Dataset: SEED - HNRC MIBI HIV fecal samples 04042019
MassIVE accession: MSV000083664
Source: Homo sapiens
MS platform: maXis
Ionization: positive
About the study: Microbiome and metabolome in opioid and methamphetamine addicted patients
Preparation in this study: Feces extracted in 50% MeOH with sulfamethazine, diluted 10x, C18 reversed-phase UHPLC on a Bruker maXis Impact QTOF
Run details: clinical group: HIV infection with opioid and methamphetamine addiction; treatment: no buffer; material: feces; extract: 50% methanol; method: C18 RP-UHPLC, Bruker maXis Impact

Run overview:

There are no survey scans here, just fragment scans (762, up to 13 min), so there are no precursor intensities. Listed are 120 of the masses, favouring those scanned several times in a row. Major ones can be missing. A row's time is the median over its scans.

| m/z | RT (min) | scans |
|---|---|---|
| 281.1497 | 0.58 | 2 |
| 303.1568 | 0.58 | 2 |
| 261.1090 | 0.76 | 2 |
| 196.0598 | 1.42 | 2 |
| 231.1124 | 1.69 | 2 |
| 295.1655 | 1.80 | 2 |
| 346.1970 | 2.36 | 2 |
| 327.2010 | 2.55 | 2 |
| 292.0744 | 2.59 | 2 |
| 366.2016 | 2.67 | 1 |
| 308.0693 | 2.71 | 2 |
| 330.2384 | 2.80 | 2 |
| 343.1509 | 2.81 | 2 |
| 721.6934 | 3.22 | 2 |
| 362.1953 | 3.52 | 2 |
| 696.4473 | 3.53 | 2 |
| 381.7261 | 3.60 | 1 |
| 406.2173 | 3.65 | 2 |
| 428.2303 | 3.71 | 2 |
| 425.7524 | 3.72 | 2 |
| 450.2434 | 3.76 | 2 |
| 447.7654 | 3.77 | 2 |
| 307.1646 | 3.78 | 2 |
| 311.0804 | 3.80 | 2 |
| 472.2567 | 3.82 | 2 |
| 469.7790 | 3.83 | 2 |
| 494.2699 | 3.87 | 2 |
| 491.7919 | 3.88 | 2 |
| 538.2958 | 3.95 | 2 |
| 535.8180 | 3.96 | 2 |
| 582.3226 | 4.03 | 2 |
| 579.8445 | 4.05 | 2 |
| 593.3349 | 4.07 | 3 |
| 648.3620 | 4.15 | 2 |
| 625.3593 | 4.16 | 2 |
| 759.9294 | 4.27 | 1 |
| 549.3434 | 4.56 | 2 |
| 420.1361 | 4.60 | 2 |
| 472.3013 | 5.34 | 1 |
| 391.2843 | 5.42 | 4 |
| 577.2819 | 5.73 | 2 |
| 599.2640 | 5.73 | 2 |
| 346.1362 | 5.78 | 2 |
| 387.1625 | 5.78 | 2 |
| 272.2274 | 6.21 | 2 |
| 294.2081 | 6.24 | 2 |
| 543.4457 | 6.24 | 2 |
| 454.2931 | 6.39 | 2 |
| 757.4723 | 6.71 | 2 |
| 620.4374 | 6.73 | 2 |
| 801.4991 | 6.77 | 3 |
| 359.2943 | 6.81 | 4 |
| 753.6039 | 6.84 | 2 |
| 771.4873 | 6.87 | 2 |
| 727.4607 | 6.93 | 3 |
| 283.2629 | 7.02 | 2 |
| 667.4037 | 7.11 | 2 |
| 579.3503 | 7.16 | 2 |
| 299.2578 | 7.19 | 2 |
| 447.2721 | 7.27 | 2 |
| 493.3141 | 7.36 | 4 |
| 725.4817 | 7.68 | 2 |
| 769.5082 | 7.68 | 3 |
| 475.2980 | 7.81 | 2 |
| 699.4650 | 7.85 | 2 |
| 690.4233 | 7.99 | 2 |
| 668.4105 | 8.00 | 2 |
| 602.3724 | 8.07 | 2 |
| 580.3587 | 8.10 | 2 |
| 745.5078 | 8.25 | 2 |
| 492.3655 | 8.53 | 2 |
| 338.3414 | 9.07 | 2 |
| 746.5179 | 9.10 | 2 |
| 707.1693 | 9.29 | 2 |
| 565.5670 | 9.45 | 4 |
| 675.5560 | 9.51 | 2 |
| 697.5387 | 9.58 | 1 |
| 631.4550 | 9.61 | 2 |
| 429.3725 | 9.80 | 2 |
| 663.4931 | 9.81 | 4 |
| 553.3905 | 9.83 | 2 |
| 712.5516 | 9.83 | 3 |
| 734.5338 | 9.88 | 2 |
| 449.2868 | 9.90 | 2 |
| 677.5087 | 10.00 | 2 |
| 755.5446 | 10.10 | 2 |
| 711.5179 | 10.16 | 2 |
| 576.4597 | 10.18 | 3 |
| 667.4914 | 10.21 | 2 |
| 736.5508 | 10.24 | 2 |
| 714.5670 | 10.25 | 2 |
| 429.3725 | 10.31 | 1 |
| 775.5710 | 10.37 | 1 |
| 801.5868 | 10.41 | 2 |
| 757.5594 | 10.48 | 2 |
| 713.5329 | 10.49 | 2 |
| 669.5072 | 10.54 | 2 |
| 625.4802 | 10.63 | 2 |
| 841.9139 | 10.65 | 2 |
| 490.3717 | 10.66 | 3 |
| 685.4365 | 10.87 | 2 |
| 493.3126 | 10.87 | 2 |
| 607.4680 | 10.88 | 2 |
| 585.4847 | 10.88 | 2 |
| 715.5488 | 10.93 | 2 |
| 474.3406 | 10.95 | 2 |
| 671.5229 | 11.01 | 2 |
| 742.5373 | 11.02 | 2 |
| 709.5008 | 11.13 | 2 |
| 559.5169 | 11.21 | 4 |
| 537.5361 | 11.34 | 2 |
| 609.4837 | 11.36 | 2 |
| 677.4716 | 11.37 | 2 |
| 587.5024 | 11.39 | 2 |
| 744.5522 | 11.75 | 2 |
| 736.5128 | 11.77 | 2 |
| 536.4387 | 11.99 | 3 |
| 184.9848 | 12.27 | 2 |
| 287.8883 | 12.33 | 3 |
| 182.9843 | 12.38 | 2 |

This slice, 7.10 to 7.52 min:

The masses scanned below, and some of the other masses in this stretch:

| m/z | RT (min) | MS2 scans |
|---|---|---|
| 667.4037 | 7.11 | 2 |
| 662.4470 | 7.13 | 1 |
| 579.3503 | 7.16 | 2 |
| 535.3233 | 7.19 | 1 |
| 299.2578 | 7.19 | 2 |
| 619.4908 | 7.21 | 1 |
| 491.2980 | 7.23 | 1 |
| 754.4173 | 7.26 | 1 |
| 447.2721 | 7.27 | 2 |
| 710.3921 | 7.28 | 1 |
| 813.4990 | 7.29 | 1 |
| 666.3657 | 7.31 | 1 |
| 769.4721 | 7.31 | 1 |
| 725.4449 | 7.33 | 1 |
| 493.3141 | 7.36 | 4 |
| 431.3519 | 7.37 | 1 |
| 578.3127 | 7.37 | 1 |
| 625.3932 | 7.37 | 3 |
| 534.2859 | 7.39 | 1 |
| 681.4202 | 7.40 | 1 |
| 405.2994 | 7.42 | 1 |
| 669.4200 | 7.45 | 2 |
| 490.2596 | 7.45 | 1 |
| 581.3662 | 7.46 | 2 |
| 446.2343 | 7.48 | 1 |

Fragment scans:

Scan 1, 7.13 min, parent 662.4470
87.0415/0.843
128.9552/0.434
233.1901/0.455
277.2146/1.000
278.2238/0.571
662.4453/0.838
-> Tentatively CCCCCCCCc1ccc(OCCOCCOCCOCCOCCOCCOCCOCCOCCOC(C)=O)cc1 or a related isomer (C34H60O11, [M+NH4]+). This scan alone may not settle the call. (p = 0.51).
Candidates for C34H60O11 [M+NH4]+, with the chance of each: CCCCCCCCc1ccc(OCCOCCOCCOCCOCCOCCOCCOCCOCCOC(C)=O)cc1, p=20%; CC(=O)OCCOCCOCCOCCOCCOCCOCCOCCOCCOc1ccc(C(C)(C)CC(C)(C)C)cc1 (in silico), p=5%; not listed, p=75%
Peak formulas, by exact mass: 233.1901 C16H25O+; 277.2146 C18H29O2+; 278.2238 C18H30O2+•; 662.4453 precursor

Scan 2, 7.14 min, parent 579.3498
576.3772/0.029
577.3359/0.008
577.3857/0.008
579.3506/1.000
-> The ion is C30H52NaO9+. This ion alone may not settle the call.

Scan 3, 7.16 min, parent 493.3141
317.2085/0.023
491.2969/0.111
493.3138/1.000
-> Best ion formula, uncertain: C26H46NaO7+. This scan alone may not settle the call.

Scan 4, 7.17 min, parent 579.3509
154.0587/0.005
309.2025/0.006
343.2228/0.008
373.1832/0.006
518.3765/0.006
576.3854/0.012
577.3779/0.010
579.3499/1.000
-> The ion is C30H52NaO9+. This ion alone may not settle the call.

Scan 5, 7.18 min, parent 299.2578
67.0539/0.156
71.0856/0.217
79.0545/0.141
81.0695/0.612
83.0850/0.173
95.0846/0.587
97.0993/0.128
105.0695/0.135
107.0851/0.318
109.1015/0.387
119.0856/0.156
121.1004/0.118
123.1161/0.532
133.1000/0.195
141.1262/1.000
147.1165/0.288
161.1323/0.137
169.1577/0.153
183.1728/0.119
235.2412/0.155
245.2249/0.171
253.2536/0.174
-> Tentatively 10-Oxooctadecanoic acid, CCCCCCCCC(=O)CCCCCCCCC(=O)O (C18H34O3, [M+H]+). (p = 0.65). Class: Fatty Acyls.
Candidates for C18H34O3 [M+H]+, with the chance of each: 10-Oxooctadecanoic acid, CCCCCCCCC(=O)CCCCCCCCC(=O)O, p=65%; not listed, p=35%
Peak formulas, by exact mass: 67.0539 C5H7+; 71.0856 C5H11+; 79.0545 C6H7+; 81.0695 C6H9+; 83.0850 C6H11+; 95.0846 C7H11+; 105.0695 C8H9+; 107.0851 C8H11+; 109.1015 C8H13+; 119.0856 C9H11+; 121.1004 C9H13+; 123.1161 C9H15+; 133.1000 C10H13+; 141.1262 C9H17O+; 147.1165 C11H15+; 161.1323 C12H17+; 169.1577 C11H21O+; 183.1728 C12H23O+; 235.2412 C17H31+ (CH2O2 + H2O lost); 245.2249 C18H29+ (3 H2O lost)

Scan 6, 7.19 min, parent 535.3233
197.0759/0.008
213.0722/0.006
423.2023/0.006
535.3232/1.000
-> Best ion formula, uncertain: C28H48NaO8+.

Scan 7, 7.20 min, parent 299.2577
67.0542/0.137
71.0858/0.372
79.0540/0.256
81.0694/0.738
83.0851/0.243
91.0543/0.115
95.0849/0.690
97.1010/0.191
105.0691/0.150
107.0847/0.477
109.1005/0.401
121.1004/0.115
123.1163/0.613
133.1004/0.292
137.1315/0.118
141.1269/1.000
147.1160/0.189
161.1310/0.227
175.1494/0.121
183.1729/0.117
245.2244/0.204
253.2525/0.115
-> Tentatively 10-Oxooctadecanoic acid, CCCCCCCCC(=O)CCCCCCCCC(=O)O (C18H34O3, [M+H]+). (p = 0.65).
Candidates for C18H34O3 [M+H]+, with the chance of each: 10-Oxooctadecanoic acid, CCCCCCCCC(=O)CCCCCCCCC(=O)O, p=65%; not listed, p=35%
Peak formulas, by exact mass: 67.0542 C5H7+; 71.0858 C5H11+; 79.0540 C6H7+; 81.0694 C6H9+; 83.0851 C6H11+; 91.0543 C7H7+; 95.0849 C7H11+; 97.1010 C7H13+; 105.0691 C8H9+; 107.0847 C8H11+; 109.1005 C8H13+; 121.1004 C9H13+; 123.1163 C9H15+; 133.1004 C10H13+; 137.1315 C10H17+; 141.1269 C9H17O+; 147.1160 C11H15+; 161.1310 C12H17+; 183.1729 C12H23O+; 245.2244 C18H29+ (3 H2O lost); 253.2525 C17H33O+ (CH2O2 lost)

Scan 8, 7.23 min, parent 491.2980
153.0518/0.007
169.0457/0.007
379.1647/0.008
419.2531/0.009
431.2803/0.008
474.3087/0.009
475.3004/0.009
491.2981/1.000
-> Best ion formula, uncertain: C26H44NaO7+.

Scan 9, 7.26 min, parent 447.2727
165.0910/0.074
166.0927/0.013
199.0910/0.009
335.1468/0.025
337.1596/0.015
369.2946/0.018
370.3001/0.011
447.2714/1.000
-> Ion C24H40NaO6+, likely [M+Na]+ of C24H40O6; structure open. This scan alone may not settle the call. (p = 0.86).
Peak formulas, by exact mass: 165.0910 C10H13O2+; 335.1468 C16H24NaO6+; 337.1596 C16H26NaO6+; 447.2714 precursor

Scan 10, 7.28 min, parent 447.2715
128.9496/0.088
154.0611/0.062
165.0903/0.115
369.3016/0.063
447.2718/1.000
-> Best ion formula, uncertain: C24H40NaO6+. (p = 0.64).
Peak formulas, by exact mass: 154.0611 C8H10O3+•; 165.0903 C10H13O2+; 447.2718 precursor

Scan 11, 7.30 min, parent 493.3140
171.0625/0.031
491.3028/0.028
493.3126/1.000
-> Best ion formula, uncertain: C26H46NaO7+. This scan alone may not settle the call. (p = 0.76).
Peak formulas, by exact mass: 171.0625 C6H12NaO4+; 493.3126 precursor

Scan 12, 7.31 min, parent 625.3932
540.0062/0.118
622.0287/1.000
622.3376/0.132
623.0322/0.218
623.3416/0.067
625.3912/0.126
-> Best ion formula, uncertain: C32H58NaO10+. This ion alone may not settle the call. Much of the strong signal is not assigned to this ion.

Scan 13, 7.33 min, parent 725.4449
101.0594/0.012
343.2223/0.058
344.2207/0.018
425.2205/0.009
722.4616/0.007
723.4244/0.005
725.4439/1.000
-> Best ion formula, uncertain: C43H67O5P2+. This scan alone may not settle the call.

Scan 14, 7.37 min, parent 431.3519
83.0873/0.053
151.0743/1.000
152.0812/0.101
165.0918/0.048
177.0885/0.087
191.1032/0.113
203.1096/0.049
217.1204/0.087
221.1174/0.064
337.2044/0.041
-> Ion C28H47O3+, likely [M+H]+ of C28H46O3; structure open. This scan alone may not settle the call. (p = 0.79).
Candidates for C28H46O3 [M+H]+, with the chance of each: Cc1c(O)cc2c(c1C)OC(C)(C(=O)CCC(C)CCCC(C)CCCC(C)C)CC2 (in silico), p=7%; Cc1c(O)cc2c(c1C)OC(C)(CCCC(C)CCCC(C)CCCC(C)C)CC2=O, p=4%; not listed, p=89%
Peak formulas, by exact mass: 151.0743 C9H11O2+; 217.1204 C14H17O2+; 221.1174 C13H17O3+

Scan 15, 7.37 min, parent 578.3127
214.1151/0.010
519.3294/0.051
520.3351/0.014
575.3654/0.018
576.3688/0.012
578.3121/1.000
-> Best ion formula, uncertain: C29H49NNaO7S+. This ion alone may not settle the call.

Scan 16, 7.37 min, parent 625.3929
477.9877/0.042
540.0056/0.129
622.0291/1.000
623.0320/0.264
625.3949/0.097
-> Best ion formula, uncertain: C32H58NaO10+. This ion alone may not settle the call. Much of the strong signal is not assigned to this ion.

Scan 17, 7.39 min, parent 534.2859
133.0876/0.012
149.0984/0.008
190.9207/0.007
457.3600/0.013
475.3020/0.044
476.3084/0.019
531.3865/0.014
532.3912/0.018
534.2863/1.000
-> Best ion formula, uncertain: C27H45NNaO6S+. This scan alone may not settle the call. (p = 0.70).
Peak formulas, by exact mass: 149.0984 C7H17OS+; 475.3020 C26H44NaO6+ (CHNS lost); 476.3084 C26H45NaO6+•; 534.2863 precursor

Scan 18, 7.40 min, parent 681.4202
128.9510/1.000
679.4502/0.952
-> Best ion formula, uncertain: C35H62NaO11+. This ion alone may not settle the call.

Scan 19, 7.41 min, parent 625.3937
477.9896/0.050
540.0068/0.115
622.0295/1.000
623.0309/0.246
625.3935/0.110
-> Best ion formula, uncertain: C32H58NaO10+. This ion alone may not settle the call. Much of the strong signal is not assigned to this ion.

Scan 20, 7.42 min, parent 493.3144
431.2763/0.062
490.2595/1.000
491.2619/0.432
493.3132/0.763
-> Best ion formula, uncertain: C26H46NaO7+. This ion alone may not settle the call. Much of the strong signal is not assigned to this ion.

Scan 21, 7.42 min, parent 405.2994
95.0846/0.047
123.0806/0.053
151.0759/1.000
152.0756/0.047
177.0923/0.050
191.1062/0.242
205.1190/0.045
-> The ion is C25H41O4+. This scan alone may not settle the call.

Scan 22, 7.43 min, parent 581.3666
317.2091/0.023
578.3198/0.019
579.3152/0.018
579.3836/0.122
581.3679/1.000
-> Best ion formula, uncertain: C30H54NaO9+. This ion alone may not settle the call.

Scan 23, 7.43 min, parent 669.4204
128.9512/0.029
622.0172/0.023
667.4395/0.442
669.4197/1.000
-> Best ion formula, uncertain: C34H62NaO11+. This ion alone may not settle the call.

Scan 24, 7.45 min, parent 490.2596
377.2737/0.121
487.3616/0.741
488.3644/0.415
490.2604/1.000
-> Best ion formula, uncertain: C25H41NNaO5S+. This ion alone may not settle the call.

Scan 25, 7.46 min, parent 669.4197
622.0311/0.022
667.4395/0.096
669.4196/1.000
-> Best ion formula, uncertain: C34H62NaO11+. This ion alone may not settle the call.

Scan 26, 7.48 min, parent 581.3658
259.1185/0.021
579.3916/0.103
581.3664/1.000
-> The ion is C30H54NaO9+. This ion alone may not settle the call.

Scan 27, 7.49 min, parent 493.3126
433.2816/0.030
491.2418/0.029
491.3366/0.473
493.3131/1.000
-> Best ion formula, uncertain: C26H46NaO7+. This ion alone may not settle the call.

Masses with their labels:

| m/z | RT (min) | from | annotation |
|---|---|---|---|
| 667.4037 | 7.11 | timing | probably [M+Na]+ of the molecule that gives 662.4470 (C34H60O11), usually a lab contaminant |
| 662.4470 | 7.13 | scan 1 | tentatively CCCCCCCCc1ccc(OCCOCCOCCOCCOCCOCCOCCOCCOCCOC(C)=O)cc1 or an isomer, C34H60O11 [M+NH4]+, usually a lab contaminant |
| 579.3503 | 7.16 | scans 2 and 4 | probably C30H52NaO9+ |
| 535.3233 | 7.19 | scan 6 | tentatively C28H48NaO8+ |
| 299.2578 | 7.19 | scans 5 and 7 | tentatively 10-Oxooctadecanoic acid, C18H34O3 [M+H]+ |
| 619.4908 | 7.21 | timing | probably [2M+Na]+ of the molecule that gives 299.2578 (tentatively 10-Oxooctadecanoic acid) |
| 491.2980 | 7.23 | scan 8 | tentatively C26H44NaO7+ |
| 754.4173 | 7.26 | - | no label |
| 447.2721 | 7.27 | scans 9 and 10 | probably C24H40O6 [M+Na]+ |
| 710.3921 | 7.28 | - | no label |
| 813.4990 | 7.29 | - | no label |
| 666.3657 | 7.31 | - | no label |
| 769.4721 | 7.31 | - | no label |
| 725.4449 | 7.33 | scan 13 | tentatively C43H67O5P2+ |
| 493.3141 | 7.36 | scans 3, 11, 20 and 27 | tentatively C26H46NaO7+ |
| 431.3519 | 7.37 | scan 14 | probably C28H46O3 [M+H]+ |
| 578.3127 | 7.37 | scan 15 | tentatively C29H49NNaO7S+ |
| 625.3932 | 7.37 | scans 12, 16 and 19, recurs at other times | tentatively C32H58NaO10+ (the spectrum may be mixed) (perhaps background, or a peak's tail) |
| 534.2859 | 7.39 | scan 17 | tentatively C27H45NNaO6S+ |
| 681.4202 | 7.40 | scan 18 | tentatively C35H62NaO11+ |
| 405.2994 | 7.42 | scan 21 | probably C25H41O4+ |
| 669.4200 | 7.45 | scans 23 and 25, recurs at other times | tentatively C34H62NaO11+ (perhaps background, or a peak's tail) |
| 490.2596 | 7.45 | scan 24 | tentatively C25H41NNaO5S+ |
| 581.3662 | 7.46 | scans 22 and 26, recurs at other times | tentatively C30H54NaO9+ (perhaps background, or a peak's tail) |
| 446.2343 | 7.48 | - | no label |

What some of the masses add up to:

- At 7.13 min, 2 masses probably come from one molecule, tentatively CCCCCCCCc1ccc(OCCOCCOCCOCCOCCOCCOCCOCCOCCOC(C)=O)cc1 or an isomer (C34H60O11), usually a lab contaminant: 662.4470 [M+NH4]+ and 667.4037 [M+Na]+.
- At 7.19 min, 2 masses probably come from one molecule, tentatively 10-Oxooctadecanoic acid (C18H34O3): 299.2578 [M+H]+ and 619.4908 [2M+Na]+.